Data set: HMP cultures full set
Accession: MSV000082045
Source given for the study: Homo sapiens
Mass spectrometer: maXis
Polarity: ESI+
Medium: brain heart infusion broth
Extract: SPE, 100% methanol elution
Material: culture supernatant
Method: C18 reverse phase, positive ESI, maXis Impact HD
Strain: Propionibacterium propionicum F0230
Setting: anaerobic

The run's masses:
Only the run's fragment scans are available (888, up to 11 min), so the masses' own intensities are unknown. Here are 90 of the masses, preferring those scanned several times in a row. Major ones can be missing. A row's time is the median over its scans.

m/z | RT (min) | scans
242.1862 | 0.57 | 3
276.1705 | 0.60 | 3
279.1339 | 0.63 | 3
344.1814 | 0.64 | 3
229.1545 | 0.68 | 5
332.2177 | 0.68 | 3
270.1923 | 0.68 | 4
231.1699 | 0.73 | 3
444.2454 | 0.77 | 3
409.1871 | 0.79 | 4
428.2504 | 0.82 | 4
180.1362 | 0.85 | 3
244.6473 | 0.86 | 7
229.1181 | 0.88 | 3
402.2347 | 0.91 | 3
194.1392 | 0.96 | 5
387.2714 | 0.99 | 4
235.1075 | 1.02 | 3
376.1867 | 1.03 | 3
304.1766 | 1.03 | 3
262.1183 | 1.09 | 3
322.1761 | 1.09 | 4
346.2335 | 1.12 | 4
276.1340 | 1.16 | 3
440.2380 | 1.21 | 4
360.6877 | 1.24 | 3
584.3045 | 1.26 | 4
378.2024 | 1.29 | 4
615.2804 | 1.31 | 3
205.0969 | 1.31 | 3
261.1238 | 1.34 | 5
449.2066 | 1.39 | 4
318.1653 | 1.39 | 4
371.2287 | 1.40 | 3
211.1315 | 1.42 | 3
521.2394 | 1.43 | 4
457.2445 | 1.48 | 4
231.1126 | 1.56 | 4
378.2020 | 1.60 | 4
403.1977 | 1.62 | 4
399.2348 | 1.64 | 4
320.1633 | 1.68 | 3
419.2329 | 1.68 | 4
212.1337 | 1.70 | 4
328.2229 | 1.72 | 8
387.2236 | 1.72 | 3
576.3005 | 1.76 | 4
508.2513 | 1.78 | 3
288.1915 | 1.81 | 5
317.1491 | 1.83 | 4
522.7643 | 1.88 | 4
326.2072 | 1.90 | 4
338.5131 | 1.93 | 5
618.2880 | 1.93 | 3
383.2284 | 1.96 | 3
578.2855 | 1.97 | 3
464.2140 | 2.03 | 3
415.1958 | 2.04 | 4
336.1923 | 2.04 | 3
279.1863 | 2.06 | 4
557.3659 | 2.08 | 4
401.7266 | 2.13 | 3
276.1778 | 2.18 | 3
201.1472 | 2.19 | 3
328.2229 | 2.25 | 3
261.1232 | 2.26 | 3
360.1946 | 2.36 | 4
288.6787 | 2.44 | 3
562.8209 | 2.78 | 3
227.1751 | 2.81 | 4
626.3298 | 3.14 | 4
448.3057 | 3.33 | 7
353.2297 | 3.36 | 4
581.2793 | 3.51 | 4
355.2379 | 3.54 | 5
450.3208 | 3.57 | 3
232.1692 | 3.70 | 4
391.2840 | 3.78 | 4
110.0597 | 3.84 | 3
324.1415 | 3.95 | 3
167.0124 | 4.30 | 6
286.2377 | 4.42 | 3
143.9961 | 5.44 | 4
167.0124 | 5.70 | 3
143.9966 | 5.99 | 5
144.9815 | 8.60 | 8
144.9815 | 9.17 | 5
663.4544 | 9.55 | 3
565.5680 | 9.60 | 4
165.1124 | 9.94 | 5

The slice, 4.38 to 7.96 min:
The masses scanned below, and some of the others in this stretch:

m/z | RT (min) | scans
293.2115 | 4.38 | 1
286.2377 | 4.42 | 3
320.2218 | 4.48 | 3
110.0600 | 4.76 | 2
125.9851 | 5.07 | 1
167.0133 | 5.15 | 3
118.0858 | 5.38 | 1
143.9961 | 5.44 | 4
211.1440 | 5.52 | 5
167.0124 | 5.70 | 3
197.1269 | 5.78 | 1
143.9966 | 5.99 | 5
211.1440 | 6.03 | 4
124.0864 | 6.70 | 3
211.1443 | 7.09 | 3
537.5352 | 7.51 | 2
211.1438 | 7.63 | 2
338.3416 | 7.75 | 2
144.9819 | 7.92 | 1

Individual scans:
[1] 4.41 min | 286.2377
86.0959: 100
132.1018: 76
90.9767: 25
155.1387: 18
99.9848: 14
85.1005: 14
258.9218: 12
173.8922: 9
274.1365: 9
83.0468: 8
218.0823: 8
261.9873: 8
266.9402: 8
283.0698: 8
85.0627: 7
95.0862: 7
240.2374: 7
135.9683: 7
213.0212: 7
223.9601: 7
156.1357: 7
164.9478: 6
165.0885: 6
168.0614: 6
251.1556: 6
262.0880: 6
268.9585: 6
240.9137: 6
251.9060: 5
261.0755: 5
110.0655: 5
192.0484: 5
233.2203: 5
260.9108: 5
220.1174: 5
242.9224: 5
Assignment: Tentatively Leu-C10:0, CCCCCCCCCC(=O)NC(CC(C)C)C(=O)O or a related isomer (C16H31NO3, [M+H]+). Likely class: Carboxylic acids and derivatives.
Ranked candidates for C16H31NO3 [M+H]+: Leu-C10:0, CCCCCCCCCC(=O)NC(CC(C)C)C(=O)O, p=0.32 | 2-(decanoylamino)hexanoic acid, CCCCCCCCCC(=O)NC(CCCC)C(=O)O, p=0.12 | 2-(decanoylamino)-3-methylpentanoic acid, CCCCCCCCCC(=O)NC(C(=O)O)C(C)CC (in silico), p=0.07 | other, p=0.49
Fragment ions: m/z 132.1018 C6H14NO2+ | m/z 95.0862 C7H11+ | m/z 86.0959 C5H12N+ | m/z 85.1005 C6H13+

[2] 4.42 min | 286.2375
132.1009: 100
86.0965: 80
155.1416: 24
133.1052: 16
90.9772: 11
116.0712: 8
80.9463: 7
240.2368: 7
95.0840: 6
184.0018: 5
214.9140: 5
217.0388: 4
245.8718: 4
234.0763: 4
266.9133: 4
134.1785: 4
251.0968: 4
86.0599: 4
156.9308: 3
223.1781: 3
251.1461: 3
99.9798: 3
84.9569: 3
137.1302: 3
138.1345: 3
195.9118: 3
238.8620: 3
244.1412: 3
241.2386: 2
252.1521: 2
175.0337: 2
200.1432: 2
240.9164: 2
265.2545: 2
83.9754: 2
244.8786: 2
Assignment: Tentatively Leu-C10:0, CCCCCCCCCC(=O)NC(CC(C)C)C(=O)O or a related isomer (C16H31NO3, [M+H]+). A better scan would help confirm this.
Ranked candidates for C16H31NO3 [M+H]+: Leu-C10:0, CCCCCCCCCC(=O)NC(CC(C)C)C(=O)O, p=0.39 | 2-(decanoylamino)hexanoic acid, CCCCCCCCCC(=O)NC(CCCC)C(=O)O, p=0.06 | 2-(decanoylamino)-3-methylpentanoic acid, CCCCCCCCCC(=O)NC(C(=O)O)C(C)CC (in silico), p=0.04 | other, p=0.51
Fragment ions: m/z 155.1416 C10H19O+ | m/z 132.1009 C6H14NO2+ | m/z 116.0712 C5H10NO2+ | m/z 86.0965 C5H12N+

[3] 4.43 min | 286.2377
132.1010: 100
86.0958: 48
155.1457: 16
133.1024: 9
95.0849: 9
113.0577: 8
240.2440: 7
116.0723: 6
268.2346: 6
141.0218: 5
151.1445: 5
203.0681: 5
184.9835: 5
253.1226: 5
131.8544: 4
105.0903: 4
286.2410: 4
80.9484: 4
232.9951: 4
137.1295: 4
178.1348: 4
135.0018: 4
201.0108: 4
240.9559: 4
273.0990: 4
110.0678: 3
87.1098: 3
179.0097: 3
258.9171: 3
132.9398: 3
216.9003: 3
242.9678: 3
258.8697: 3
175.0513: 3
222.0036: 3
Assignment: Tentatively Leu-C10:0, CCCCCCCCCC(=O)NC(CC(C)C)C(=O)O or a related isomer (C16H31NO3, [M+H]+). A better scan would help confirm this.
Ranked candidates for C16H31NO3 [M+H]+: Leu-C10:0, CCCCCCCCCC(=O)NC(CC(C)C)C(=O)O, p=0.39 | 2-(decanoylamino)hexanoic acid, CCCCCCCCCC(=O)NC(CCCC)C(=O)O, p=0.06 | 2-(decanoylamino)-3-methylpentanoic acid, CCCCCCCCCC(=O)NC(C(=O)O)C(C)CC (in silico), p=0.04 | other, p=0.51
Fragment ions: m/z 132.1010 C6H14NO2+ | m/z 105.0903 C5H13O2+ | m/z 95.0849 C7H11+ | m/z 86.0958 C5H12N+

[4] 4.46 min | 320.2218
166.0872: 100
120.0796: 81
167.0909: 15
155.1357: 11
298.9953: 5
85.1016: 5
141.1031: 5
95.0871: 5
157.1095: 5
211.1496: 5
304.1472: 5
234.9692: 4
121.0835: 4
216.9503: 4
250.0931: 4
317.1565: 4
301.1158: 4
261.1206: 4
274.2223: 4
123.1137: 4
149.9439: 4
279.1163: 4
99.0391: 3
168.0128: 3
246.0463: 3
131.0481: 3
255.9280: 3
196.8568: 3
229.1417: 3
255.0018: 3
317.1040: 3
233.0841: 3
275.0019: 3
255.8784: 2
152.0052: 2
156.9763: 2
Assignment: The ion is C19H30NO3+. A better scan would help confirm this.

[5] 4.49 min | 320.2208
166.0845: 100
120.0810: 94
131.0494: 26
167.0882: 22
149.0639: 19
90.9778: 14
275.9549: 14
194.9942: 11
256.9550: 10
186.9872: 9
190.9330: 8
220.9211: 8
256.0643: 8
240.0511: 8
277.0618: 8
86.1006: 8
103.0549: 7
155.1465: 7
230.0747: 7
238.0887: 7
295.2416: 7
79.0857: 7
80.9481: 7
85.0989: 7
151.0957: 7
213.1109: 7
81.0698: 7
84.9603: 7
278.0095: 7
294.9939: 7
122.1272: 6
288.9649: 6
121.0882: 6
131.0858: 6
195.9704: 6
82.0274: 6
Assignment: Tentative composition C19H30NO3+. Much of the strong signal is not assigned to this ion.

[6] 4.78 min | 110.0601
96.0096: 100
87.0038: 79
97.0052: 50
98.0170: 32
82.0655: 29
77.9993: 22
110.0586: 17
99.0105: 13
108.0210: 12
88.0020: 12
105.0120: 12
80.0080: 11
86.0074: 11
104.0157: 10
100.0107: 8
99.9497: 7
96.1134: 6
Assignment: Tentative composition C6H8NO+. Much of the strong signal is not assigned to this ion.

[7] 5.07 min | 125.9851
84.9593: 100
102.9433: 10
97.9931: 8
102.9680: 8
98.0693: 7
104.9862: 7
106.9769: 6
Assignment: Reads as calcium adduct ion (CaC3H4NO2+).

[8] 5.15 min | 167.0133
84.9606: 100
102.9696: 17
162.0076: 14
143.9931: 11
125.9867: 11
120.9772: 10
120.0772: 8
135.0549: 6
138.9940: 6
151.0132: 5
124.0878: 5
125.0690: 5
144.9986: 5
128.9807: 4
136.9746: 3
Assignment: Likely inorganic or metal-containing ion.

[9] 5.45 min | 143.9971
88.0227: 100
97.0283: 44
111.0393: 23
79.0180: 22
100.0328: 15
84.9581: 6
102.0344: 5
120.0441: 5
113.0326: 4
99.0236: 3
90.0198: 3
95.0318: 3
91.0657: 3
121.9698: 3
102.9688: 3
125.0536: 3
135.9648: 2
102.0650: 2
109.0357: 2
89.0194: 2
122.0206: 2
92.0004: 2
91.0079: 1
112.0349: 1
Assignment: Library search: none. No confident formula. Fragments with one fitting formula: 97.0283 C5H5O2+, 79.0180 C5H3O+.

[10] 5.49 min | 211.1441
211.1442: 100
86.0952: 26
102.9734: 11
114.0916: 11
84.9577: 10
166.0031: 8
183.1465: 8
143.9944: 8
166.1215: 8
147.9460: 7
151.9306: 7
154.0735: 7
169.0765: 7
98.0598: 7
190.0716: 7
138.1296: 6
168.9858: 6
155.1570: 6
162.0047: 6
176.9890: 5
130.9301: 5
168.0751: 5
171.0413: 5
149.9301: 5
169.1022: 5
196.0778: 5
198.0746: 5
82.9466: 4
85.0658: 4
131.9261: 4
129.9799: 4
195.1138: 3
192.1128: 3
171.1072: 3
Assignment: Tentatively Cyclo(proline-leucine), CC(C)CC1NC(=O)C2CCCN2C1=O or a related isomer (C11H18N2O2, [M+H]+).

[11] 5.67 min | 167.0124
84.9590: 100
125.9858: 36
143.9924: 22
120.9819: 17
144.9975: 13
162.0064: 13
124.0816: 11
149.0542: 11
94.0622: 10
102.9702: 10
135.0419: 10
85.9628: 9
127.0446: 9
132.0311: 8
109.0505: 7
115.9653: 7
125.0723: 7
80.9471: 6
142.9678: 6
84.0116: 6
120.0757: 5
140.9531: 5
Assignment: Likely inorganic or metal-containing ion.

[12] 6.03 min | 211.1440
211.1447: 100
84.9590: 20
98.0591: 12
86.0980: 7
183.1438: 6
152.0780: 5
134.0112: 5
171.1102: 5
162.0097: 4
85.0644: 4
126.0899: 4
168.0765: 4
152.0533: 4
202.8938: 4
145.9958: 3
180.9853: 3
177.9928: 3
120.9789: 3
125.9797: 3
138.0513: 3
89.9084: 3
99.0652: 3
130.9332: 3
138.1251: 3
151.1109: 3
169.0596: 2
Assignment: Tentative composition C11H19N2O2+.

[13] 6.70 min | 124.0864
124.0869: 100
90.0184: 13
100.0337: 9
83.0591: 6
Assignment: The ion is C6H10N3+. A better scan would help confirm this.

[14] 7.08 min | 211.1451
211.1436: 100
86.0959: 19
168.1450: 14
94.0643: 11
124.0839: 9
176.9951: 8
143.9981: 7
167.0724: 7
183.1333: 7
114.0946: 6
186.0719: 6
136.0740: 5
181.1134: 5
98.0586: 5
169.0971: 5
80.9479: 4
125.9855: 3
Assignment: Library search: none. No confident formula. Neutral losses: C3H6 to 169.0971. Fragments with one fitting formula: 169.0971 C8H13N2O2+, 94.0643 C6H8N+, 86.0959 C5H12N+. Commonly read as 86.0959 (leucine or isoleucine immonium), though other structures fit.

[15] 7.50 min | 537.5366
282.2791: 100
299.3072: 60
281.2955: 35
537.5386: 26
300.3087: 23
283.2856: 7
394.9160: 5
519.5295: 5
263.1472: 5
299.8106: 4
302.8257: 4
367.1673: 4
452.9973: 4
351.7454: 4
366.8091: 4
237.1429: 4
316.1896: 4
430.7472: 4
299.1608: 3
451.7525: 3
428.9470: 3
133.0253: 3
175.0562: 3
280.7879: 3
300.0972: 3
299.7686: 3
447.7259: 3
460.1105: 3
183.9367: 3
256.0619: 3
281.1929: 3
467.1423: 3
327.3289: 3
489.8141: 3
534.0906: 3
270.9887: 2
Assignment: The ion is C34H69N2O2+. A better scan would help confirm this.

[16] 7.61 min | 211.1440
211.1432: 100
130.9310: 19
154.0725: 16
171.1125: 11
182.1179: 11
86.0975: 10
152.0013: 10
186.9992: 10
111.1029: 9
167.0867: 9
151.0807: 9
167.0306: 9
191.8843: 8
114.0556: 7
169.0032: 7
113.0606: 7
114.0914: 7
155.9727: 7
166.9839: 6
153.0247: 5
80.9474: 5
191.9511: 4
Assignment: Tentative composition C11H19N2O2+.

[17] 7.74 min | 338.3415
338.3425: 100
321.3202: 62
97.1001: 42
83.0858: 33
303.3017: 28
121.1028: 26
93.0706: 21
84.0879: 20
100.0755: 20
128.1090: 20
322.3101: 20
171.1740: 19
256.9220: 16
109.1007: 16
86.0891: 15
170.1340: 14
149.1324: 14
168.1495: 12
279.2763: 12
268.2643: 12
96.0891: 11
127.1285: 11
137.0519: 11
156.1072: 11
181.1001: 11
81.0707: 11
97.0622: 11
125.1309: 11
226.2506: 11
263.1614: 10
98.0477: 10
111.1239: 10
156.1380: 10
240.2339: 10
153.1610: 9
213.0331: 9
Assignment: The ion is C22H44NO+.

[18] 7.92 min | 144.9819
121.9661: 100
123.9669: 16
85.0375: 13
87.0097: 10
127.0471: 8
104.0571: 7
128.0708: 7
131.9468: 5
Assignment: Likely inorganic or metal-containing ion.

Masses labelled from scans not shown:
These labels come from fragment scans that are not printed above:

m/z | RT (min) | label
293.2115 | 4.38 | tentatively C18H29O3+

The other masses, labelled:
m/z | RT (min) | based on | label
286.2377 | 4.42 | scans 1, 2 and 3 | tentatively Leu-C10:0 or an isomer, C16H31NO3 [M+H]+
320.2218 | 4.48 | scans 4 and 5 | probably C19H30NO3+
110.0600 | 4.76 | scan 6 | tentatively C6H8NO+ (the spectrum may be mixed)
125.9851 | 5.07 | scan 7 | probably a calcium adduct ion
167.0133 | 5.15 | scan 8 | probably an inorganic or metal-containing ion
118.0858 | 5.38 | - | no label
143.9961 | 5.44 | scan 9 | no label
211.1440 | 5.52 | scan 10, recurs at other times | tentatively Cyclo(proline-leucine) or an isomer, C11H18N2O2 [M+H]+ (perhaps background, or a peak's tail)
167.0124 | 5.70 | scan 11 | probably an inorganic or metal-containing ion
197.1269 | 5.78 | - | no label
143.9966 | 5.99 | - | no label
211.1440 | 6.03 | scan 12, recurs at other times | tentatively C11H19N2O2+ (perhaps background, or a peak's tail)
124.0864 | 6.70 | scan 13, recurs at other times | probably C6H10N3+ (perhaps background, or a peak's tail)
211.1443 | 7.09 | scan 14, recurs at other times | no label (perhaps background, or a peak's tail)
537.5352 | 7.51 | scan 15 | probably C34H69N2O2+
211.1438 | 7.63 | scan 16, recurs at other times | tentatively C11H19N2O2+ (perhaps background, or a peak's tail)
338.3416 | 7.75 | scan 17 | probably C22H44NO+
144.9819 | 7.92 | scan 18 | probably an inorganic or metal-containing ion